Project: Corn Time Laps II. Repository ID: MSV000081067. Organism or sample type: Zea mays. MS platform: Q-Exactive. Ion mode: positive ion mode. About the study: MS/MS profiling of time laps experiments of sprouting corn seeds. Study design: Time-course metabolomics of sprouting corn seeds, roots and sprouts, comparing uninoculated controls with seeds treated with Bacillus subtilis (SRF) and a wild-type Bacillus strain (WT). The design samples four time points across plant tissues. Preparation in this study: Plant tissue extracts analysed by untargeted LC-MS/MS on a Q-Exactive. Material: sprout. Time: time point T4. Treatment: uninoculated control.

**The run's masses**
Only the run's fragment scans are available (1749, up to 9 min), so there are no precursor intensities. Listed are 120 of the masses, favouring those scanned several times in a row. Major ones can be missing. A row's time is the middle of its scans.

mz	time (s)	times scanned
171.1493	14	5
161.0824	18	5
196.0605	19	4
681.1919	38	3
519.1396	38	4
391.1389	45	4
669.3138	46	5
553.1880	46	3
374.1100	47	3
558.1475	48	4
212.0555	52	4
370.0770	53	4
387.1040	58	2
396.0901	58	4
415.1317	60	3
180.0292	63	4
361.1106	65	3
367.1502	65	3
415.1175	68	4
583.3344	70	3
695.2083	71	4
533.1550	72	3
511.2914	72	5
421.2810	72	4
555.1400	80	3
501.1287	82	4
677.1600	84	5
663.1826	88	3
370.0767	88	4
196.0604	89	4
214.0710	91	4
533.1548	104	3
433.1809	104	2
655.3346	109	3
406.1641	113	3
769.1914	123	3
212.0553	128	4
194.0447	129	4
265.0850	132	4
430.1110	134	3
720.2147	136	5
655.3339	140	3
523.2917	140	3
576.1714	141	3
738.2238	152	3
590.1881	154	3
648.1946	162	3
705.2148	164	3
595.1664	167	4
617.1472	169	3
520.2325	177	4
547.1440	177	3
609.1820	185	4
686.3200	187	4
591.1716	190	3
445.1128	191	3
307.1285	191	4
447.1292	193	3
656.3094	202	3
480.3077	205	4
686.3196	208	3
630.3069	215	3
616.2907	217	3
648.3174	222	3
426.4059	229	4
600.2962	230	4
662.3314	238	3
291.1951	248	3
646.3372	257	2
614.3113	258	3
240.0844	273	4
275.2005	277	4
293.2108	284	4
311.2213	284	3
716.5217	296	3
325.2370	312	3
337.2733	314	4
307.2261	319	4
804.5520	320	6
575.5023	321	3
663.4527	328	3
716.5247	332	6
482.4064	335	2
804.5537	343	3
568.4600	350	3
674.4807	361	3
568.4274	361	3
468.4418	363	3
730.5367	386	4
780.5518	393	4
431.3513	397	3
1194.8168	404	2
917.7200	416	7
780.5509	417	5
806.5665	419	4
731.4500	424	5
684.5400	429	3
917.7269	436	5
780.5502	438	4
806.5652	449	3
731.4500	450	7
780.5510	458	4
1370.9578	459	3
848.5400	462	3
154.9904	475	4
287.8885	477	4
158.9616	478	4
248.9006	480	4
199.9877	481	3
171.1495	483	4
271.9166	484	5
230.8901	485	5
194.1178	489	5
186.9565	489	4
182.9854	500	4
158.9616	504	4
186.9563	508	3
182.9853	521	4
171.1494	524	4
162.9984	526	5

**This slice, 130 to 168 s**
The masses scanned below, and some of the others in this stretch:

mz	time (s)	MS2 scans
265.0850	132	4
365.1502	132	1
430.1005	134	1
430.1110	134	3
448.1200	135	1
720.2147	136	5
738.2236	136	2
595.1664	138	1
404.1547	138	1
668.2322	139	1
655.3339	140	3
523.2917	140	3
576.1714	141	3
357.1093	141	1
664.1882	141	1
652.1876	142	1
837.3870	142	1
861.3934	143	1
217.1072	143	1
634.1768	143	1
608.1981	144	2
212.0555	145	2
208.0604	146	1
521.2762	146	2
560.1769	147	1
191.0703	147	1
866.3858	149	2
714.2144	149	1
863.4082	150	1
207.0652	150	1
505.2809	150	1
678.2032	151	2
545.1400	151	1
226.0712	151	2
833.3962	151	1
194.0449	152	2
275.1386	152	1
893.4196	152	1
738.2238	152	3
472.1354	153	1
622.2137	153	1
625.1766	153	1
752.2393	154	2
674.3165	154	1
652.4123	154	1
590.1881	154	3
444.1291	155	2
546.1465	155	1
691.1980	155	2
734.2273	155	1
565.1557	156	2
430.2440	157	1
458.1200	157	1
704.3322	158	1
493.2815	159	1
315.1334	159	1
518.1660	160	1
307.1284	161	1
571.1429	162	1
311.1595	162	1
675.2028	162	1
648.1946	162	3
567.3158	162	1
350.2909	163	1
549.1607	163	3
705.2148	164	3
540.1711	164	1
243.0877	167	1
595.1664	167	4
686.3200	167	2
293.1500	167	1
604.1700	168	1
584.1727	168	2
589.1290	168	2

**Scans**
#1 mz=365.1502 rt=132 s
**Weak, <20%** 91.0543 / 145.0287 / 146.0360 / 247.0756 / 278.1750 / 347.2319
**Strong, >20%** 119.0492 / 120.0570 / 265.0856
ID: Best ion formula, uncertain: C16H26N2NaO4S+. Another ion of the same compound would help confirm this.

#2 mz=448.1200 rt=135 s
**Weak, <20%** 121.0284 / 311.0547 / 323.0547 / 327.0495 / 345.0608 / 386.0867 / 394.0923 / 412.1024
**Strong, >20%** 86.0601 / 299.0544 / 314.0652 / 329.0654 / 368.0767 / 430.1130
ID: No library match. Tentative formulas, best first: C19H23NNaO10+, score 0.59. If right, neutral C19H23NO10, [M+Na]+. If C19H23NNaO10+: fragments: 430.1130 C19H21NNaO9+, 345.0608 C17H13O8+, 329.0654 C17H13O7+, 327.0495 C17H11O7+, 323.0547 C18H11O6+, 311.0547 C17H11O6+, 299.0544 C16H11O6+, 121.0284 C7H5O2+, 86.0601 C4H8NO+.

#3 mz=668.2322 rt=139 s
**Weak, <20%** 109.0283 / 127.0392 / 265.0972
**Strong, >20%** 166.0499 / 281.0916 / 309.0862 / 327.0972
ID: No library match. Tentative formulas, best first: C29H38N3O15+, score 0.08. Fragments with one fitting formula: 127.0392 C6H7O3+.

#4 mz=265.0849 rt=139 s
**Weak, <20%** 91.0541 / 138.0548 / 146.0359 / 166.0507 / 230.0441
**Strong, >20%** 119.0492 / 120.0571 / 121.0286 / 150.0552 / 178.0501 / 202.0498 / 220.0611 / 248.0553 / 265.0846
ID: Best ion formula, uncertain: C17H13O3+. A better scan would help confirm this.

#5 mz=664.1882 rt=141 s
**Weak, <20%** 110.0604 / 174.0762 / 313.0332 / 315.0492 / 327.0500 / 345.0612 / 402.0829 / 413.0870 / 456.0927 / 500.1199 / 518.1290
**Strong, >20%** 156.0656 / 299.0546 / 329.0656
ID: C30H34NO16+; most likely C30H33NO16 as [M+H]+. No structure assigned. (p = 0.87).
Peak assignments:
- 518.1290: C24H24NO12+
- 500.1199: C24H22NO11+
- 456.0927: C22H18NO10+
- 413.0870: C21H17O9+
- 402.0829: C19H16NO9+
- 345.0612: C17H13O8+
- 329.0656: C17H13O7+
- 327.0500: C17H11O7+
- 315.0492: C16H11O7+
- 313.0332: C16H9O7+
- 299.0546: C16H11O6+
- 174.0762: C7H12NO4+
- 156.0656: C7H10NO3+
- 110.0604: C6H8NO+

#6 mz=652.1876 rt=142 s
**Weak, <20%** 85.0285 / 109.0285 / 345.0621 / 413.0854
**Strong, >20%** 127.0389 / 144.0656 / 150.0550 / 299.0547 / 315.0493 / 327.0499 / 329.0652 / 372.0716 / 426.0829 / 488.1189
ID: Best ion formula, uncertain: C29H34NO16+. Another ion of the same compound would help confirm this. (p = 0.87).
Peak assignments:
- 488.1189: C23H22NO11+
- 426.0829: C21H16NO9+
- 413.0854: C21H17O9+
- 372.0716: C18H14NO8+
- 345.0621: C17H13O8+
- 329.0652: C17H13O7+
- 327.0499: C17H11O7+
- 315.0493: C16H11O7+
- 299.0547: C16H11O6+
- 150.0550: C8H8NO2+
- 144.0656: C6H10NO3+
- 127.0389: C6H7O3+
- 109.0285: C6H5O2+
- 85.0285: C4H5O2+

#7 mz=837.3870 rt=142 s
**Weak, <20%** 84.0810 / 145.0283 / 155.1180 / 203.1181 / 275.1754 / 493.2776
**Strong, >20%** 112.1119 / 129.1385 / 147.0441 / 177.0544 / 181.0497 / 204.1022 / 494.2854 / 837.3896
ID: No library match. No formula scored well. Fragments with one fitting formula: 155.1180 C8H15N2O+, 129.1385 C7H17N2+, 112.1119 C7H14N+, 84.0810 C5H10N+.

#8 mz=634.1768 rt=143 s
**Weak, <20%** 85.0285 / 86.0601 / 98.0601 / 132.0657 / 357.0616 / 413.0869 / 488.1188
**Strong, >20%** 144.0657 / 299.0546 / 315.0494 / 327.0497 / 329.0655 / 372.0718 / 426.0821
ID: C29H32NO15+; most likely C29H31NO15 as [M+H]+. No structure assigned. (p = 0.89).
Peak assignments:
- 488.1188: C23H22NO11+
- 426.0821: C21H16NO9+
- 413.0869: C21H17O9+
- 372.0718: C18H14NO8+
- 357.0616: C18H13O8+
- 329.0655: C17H13O7+
- 327.0497: C17H11O7+
- 315.0494: C16H11O7+
- 299.0546: C16H11O6+
- 144.0657: C6H10NO3+
- 132.0657: C5H10NO3+
- 98.0601: C5H8NO+
- 86.0601: C4H8NO+
- 85.0285: C4H5O2+

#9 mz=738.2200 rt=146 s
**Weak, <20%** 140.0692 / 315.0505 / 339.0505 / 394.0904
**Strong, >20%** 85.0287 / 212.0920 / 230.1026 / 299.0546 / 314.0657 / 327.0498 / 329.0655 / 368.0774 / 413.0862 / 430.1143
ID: C33H40NO18+; most likely C33H39NO18 as [M+H]+. No structure assigned. (p = 0.78).
Peak assignments:
- 430.1143: C21H20NO9+
- 413.0862: C21H17O9+
- 368.0774: C19H14NO7+
- 339.0505: C18H11O7+
- 329.0655: C17H13O7+
- 327.0498: C17H11O7+
- 315.0505: C16H11O7+
- 314.0657: C16H12NO6+
- 299.0546: C16H11O6+
- 230.1026: C10H16NO5+
- 212.0920: C10H14NO4+
- 85.0287: C4H5O2+

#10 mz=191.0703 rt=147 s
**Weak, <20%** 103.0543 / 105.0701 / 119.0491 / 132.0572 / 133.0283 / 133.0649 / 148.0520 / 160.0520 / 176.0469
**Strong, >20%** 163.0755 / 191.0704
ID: C11H12O4, seen as [M+H-H2O]+. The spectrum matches 3,4-Dimethoxycinnamic acid, COc1ccc(C=CC(=O)O)cc1OC (MSI level 2).
Peak assignments:
- 191.0704: C11H11O3+ (precursor)
- 176.0469: C10H8O3+•
- 163.0755: C10H11O2+
- 160.0520: C10H8O2+•
- 148.0520: C9H8O2+•
- 133.0649: C9H9O+
- 133.0283: C8H5O2+
- 119.0491: C8H7O+
- 105.0701: C8H9+
- 103.0543: C8H7+

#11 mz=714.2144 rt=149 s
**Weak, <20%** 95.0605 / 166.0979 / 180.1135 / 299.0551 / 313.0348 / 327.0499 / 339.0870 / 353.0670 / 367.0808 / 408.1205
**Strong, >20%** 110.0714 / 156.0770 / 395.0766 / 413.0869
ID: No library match. Tentative formulas, best first: C33H36N3O15+, score 0.18. Fragments with one fitting formula: 110.0714 C5H8N3+, 95.0605 C5H7N2+. Commonly read as 110.0714 (histidine immonium), though other structures fit.

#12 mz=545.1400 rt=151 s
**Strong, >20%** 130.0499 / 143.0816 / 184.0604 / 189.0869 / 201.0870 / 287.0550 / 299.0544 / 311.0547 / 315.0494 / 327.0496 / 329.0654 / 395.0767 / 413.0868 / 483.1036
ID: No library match. Tentative formulas, best first: C25H25N2O12+, score 0.45. Fragments with one fitting formula: 143.0816 C6H11N2O2+, 130.0499 C5H8NO3+.

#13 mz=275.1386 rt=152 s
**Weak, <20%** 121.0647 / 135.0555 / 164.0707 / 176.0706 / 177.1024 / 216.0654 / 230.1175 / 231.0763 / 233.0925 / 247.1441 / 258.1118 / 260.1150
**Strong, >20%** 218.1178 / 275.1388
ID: C15H19N2O3+; most likely C15H18N2O3 as [M+H]+. No structure assigned. (p = 0.74).
Peak assignments:
- 275.1388: C15H19N2O3+ (precursor)
- 258.1118: C15H16NO3+
- 247.1441: C14H19N2O2+
- 233.0925: C12H13N2O3+
- 231.0763: C12H11N2O3+
- 230.1175: C14H16NO2+
- 218.1178: C13H16NO2+
- 216.0654: C12H10NO3+
- 177.1024: C10H13N2O+
- 176.0706: C10H10NO2+
- 164.0707: C9H10NO2+
- 135.0555: C7H7N2O+
- 121.0647: C8H9O+

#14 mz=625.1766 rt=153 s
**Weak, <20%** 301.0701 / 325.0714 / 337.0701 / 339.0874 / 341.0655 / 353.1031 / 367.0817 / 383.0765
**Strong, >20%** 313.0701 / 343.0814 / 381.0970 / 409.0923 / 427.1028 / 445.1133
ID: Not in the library, but it fragments like Anomaloflavone (COc1ccc(-c2cc(=O)c3c(O)c(C4OC(CO)C(O)C(OC5OC(CO)C(O)C(O)C5O)C4O)c(O)cc3o2)cc1) offset by +15.9949 = +O. (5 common, 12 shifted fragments) That gives C28H32O16 ([M+H]+). Probably an extra oxygen (hydroxylated or oxidized form); the site is not known. Treat the relationship as a lead only.
Peak assignments:
- 445.1133: C22H21O10+
- 427.1028: C22H19O9+
- 381.0970: C21H17O7+
- 367.0817: C20H15O7+
- 353.1031: C20H17O6+
- 343.0814: C18H15O7+
- 341.0655: C18H13O7+
- 339.0874: C19H15O6+
- 325.0714: C18H13O6+
- 313.0701: C17H13O6+
- 301.0701: C16H13O6+

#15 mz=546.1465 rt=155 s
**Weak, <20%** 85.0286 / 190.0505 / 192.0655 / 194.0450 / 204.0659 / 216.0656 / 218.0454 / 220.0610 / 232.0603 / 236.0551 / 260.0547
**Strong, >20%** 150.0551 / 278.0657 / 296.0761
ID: C22H28NO15+; most likely C22H27NO15 as [M+H]+. No structure assigned. (p = 0.77).
Peak assignments:
- 296.0761: C13H14NO7+
- 278.0657: C13H12NO6+
- 260.0547: C13H10NO5+
- 236.0551: C11H10NO5+
- 232.0603: C12H10NO4+
- 220.0610: C11H10NO4+
- 218.0454: C11H8NO4+
- 216.0656: C12H10NO3+
- 204.0659: C11H10NO3+
- 194.0450: C9H8NO4+
- 192.0655: C10H10NO3+
- 190.0505: C10H8NO3+
- 150.0551: C8H8NO2+
- 85.0286: C4H5O2+

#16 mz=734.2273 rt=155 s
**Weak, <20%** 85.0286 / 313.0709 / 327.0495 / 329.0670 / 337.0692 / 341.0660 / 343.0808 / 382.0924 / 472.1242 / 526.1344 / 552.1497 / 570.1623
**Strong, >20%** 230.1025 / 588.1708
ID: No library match. Tentative formulas, best first: C32H41NNaO17+, score 0.38; C34H40NO17+, score 0.13. Precursor loses C6H10O4 to 588.1708. Fragments with one fitting formula: 85.0286 C4H5O2+.

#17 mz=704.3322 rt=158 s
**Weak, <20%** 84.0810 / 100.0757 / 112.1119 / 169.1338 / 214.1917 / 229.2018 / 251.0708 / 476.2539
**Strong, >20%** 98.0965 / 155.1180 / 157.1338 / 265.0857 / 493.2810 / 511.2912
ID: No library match. No formula scored well. Fragments with one fitting formula: 169.1338 C9H17N2O+, 157.1338 C8H17N2O+, 155.1180 C8H15N2O+, 112.1119 C7H14N+, 100.0757 C5H10NO+, 98.0965 C6H12N+, 84.0810 C5H10N+. Commonly read as 84.0810 (lysine or pipecolate immonium), though other structures fit.

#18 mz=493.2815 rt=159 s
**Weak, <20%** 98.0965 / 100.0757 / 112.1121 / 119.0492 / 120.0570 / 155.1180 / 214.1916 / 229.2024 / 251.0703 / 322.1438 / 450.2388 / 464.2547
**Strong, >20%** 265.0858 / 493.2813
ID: [M+H]+ of C28H36N4O4; a weak lead is O=C1C2c3cc(ccc3OC2c2ccc(O)cc2)C2CC(O)=NCCCN1CCCCNCCCN2 or something close to it. (p = 0.52).
Chance of each structure for C28H36N4O4 [M+H]+:
- O=C1C2c3cc(ccc3OC2c2ccc(O)cc2)C2CC(O)=NCCCN1CCCCNCCCN2 (0.35)
- O=C1CC2NCCCNCCCCN(CCCN1)C(=O)C=Cc1ccc(O)c(c1)Oc1ccc2cc1 (0.12)
- O=C1CC2NCCCNCCCCN(CCCN1)C(=O)C1c3c(cccc32)OC1c1ccc(O)cc1 (0.11)
- O=C1CC2NCCCCNCCCN(CCCN1)C(=O)C1c3cc2ccc3OC1c1ccc(O)cc1 (0.06)
- something else (0.36)
Peak assignments:
- 493.2813: C28H37N4O4+ (precursor)
- 464.2547: C27H34N3O4+
- 450.2388: C26H32N3O4+
- 322.1438: C20H20NO3+
- 265.0858: C17H13O3+
- 251.0703: C16H11O3+
- 229.2024: C11H25N4O+
- 214.1916: C11H24N3O+
- 155.1180: C8H15N2O+
- 120.0570: C8H8O+•
- 119.0492: C8H7O+
- 112.1121: C7H14N+
- 100.0757: C5H10NO+
- 98.0965: C6H12N+

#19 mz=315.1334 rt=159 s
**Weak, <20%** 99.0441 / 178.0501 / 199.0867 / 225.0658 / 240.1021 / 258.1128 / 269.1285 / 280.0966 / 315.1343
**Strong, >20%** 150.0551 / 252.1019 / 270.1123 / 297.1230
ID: C17H19N2O4+; most likely C17H18N2O4 as [M+H]+. No structure assigned. (p = 0.74).
Peak assignments:
- 315.1343: C17H19N2O4+ (precursor)
- 297.1230: C17H17N2O3+
- 280.0966: C17H14NO3+
- 270.1123: C16H16NO3+
- 269.1285: C16H17N2O2+
- 258.1128: C15H16NO3+
- 252.1019: C16H14NO2+
- 240.1021: C15H14NO2+
- 225.0658: C13H9N2O2+
- 199.0867: C12H11N2O+
- 178.0501: C9H8NO3+
- 150.0551: C8H8NO2+
- 99.0441: C5H7O2+

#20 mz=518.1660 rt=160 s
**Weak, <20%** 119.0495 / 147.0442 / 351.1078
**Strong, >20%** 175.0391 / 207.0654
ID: The ion is C25H28NO11+. (p = 0.97).
Peak assignments:
- 351.1078: C17H19O8+
- 207.0654: C11H11O4+
- 175.0391: C10H7O3+
- 147.0442: C9H7O2+
- 119.0495: C8H7O+

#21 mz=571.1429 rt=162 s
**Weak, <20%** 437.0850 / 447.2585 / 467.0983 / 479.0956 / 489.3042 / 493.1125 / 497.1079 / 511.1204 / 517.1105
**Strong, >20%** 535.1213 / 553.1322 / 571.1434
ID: [M+Na]+ of C26H28O13; a weak lead is Chrysin 6-C-glucoside 8-C-arabinoside, O=c1cc(-c2ccccc2)oc2c(C3OCC(O)C(O)C3O)c(O)c(C3OC(CO)C(O)C(O)C3O)c(O)c12 or something close to it. (p = 0.58). Class: Flavonoids.
Peak assignments:
- 571.1434: C26H28NaO13+ (precursor)
- 553.1322: C26H26NaO12+
- 511.1204: C24H24NaO11+
- 467.0983: C24H19O10+

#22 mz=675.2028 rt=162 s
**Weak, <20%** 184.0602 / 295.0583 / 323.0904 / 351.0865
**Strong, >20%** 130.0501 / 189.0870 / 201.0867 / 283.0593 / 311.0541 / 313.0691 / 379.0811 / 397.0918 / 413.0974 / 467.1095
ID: Level 4: C23H38N4O17S | [M+H]+.
Peak assignments:
- 379.0811: C13H19N2O9S+
- 201.0867: C8H13N2O4+
- 189.0870: C7H13N2O4+
- 184.0602: C8H10NO4+
- 130.0501: C5H8NO3+

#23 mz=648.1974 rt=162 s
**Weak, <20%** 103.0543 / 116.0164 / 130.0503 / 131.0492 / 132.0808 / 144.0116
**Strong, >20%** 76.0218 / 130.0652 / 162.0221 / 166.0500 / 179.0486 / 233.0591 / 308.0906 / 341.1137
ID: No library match. No formula scored well. Fragments with one fitting formula: 132.0808 C9H10N+, 130.0652 C9H8N+, 130.0503 C5H8NO3+, 103.0543 C8H7+. Commonly read as 130.0652 (indole methylene), though other structures fit.

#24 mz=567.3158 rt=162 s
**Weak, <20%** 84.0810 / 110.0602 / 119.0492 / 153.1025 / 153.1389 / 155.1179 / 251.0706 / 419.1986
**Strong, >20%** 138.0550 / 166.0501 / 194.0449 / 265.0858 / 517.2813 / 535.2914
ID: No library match. No formula scored well. Precursor loses CH4O to 535.2914. Fragments with one fitting formula: 155.1179 C8H15N2O+, 153.1389 C9H17N2+, 153.1025 C8H13N2O+, 138.0550 C7H8NO2+, 110.0602 C6H8NO+, 84.0810 C5H10N+.

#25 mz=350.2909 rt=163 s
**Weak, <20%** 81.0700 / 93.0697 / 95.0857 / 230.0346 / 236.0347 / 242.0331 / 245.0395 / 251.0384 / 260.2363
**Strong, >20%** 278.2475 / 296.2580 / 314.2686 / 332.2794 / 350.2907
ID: C18H40NO5+; most likely C18H39NO5 as [M+H]+. No structure assigned. (p = 0.94).
Peak assignments:
- 350.2907: C18H40NO5+ (precursor)
- 332.2794: C18H38NO4+
- 314.2686: C18H36NO3+
- 296.2580: C18H34NO2+
- 278.2475: C18H32NO+
- 260.2363: C18H30N+
- 95.0857: C7H11+
- 93.0697: C7H9+
- 81.0700: C6H9+

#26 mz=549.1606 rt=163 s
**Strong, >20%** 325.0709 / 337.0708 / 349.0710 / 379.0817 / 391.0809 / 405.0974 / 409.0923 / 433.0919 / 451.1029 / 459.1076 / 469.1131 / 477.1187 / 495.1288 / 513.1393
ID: Comes out with scan 21, and together they fit one molecule, C26H28O13, as [M+Na]+ there and [M+H]+ here. The ion is then C26H29O13+.
Peak assignments:
- 513.1393: C26H25O11+
- 495.1288: C26H23O10+
- 477.1187: C26H21O9+
- 469.1131: C24H21O10+
- 459.1076: C26H19O8+
- 451.1029: C24H19O9+
- 433.0919: C24H17O8+
- 405.0974: C23H17O7+
- 337.0708: C19H13O6+
- 325.0709: C18H13O6+

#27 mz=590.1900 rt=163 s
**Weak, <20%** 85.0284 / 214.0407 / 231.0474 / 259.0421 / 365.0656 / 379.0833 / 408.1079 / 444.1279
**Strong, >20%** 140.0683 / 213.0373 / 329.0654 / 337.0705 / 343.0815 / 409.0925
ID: Best ion formula, uncertain: C28H32NO13+. Another ion of the same compound would help confirm this. (p = 0.78).
Peak assignments:
- 444.1279: C22H22NO9+
- 409.0925: C22H17O8+
- 408.1079: C22H18NO7+
- 379.0833: C21H15O7+
- 365.0656: C20H13O7+
- 343.0815: C18H15O7+
- 337.0705: C19H13O6+
- 329.0654: C17H13O7+
- 85.0284: C4H5O2+

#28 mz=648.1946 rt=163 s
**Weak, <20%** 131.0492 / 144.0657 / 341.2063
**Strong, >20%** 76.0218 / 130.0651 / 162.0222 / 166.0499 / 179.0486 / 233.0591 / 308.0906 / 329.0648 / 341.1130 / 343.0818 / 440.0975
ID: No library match. No formula scored well. Fragments with one fitting formula: 144.0657 C6H10NO3+, 130.0651 C9H8N+. Commonly read as 130.0651 (indole methylene), though other structures fit.

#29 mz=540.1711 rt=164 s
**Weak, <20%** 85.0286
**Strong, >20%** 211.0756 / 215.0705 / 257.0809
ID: C24H30NO13+; most likely C24H26O13 as [M+NH4]+. No structure assigned. (p = 0.90).
Peak assignments:
- 257.0809: C15H13O4+
- 215.0705: C13H11O3+
- 211.0756: C14H11O2+
- 85.0286: C4H5O2+

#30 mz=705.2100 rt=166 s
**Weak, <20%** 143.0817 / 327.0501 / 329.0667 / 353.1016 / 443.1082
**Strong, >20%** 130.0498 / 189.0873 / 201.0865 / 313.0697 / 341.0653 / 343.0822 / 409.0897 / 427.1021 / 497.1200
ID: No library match. No formula scored well. Fragments with one fitting formula: 143.0817 C6H11N2O2+, 130.0498 C5H8NO3+.

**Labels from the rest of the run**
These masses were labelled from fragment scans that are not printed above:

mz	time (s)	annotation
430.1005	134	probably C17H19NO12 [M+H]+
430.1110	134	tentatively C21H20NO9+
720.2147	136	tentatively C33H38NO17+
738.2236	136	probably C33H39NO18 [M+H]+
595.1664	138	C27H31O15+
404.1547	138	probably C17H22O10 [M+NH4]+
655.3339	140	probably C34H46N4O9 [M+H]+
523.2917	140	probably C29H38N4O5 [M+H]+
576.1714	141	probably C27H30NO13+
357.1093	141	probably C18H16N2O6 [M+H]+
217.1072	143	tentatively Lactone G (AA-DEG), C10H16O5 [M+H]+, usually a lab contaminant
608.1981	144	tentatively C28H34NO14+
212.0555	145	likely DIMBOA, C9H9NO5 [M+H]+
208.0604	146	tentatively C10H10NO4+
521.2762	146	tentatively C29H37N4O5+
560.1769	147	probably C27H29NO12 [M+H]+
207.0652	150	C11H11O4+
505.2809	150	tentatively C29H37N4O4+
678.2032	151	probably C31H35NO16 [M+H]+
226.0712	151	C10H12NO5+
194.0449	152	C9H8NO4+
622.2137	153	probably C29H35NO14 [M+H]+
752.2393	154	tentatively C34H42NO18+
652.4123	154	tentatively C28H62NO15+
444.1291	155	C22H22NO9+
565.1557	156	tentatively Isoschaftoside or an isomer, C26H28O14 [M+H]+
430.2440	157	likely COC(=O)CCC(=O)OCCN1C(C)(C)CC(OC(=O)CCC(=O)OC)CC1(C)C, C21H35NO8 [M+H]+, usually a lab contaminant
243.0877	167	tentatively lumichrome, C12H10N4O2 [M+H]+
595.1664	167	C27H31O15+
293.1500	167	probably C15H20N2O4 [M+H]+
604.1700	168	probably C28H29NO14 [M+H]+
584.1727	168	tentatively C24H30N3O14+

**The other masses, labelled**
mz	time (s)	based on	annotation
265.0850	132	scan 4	tentatively C17H13O3+
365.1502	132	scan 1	tentatively C16H26N2NaO4S+
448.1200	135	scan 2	unlabelled
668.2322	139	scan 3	unlabelled
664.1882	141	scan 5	probably C30H33NO16 [M+H]+
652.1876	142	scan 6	tentatively C29H34NO16+
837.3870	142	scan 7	unlabelled
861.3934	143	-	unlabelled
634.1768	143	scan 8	probably C29H31NO15 [M+H]+
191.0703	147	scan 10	putatively 3,4-Dimethoxycinnamic acid, C11H12O4 [M+H-H2O]+
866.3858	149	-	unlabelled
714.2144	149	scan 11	unlabelled
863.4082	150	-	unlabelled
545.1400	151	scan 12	unlabelled
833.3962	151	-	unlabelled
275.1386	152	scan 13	probably C15H18N2O3 [M+H]+
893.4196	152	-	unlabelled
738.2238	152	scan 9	probably C33H39NO18 [M+H]+
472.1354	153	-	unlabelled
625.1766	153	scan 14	probably C28H32O16 [M+H]+
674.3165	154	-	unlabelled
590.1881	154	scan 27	tentatively C28H32NO13+
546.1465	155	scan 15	probably C22H27NO15 [M+H]+
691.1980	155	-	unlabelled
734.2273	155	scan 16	unlabelled
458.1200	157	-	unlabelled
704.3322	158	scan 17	unlabelled
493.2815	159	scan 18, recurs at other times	tentatively O=C1C2c3cc(ccc3OC2c2ccc(O)cc2)C2CC(O)=NCCCN1CCCCNCCCN2 or an isomer, C28H36N4O4 [M+H]+ (perhaps background, or a peak's tail)
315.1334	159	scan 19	probably C17H18N2O4 [M+H]+
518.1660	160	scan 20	C25H28NO11+
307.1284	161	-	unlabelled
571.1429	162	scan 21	tentatively Chrysin 6-C-glucoside 8-C-arabinoside or an isomer, C26H28O13 [M+Na]+
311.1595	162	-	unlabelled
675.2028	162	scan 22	probably C23H38N4O17S [M+H]+
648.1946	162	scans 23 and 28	unlabelled
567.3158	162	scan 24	unlabelled
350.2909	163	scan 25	probably C18H39NO5 [M+H]+
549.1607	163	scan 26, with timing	probably [M+H]+ of the molecule that gives 571.1429 (tentatively Chrysin 6-C-glucoside 8-C-arabinoside or an isomer)
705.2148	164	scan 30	unlabelled
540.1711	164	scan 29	probably C24H26O13 [M+NH4]+
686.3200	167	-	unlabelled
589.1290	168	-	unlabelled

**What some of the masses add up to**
- At 162 s, 2 masses probably come from one molecule, tentatively Chrysin 6-C-glucoside 8-C-arabinoside or an isomer (C26H28O13): 571.1429 [M+Na]+ and 549.1607 [M+H]+.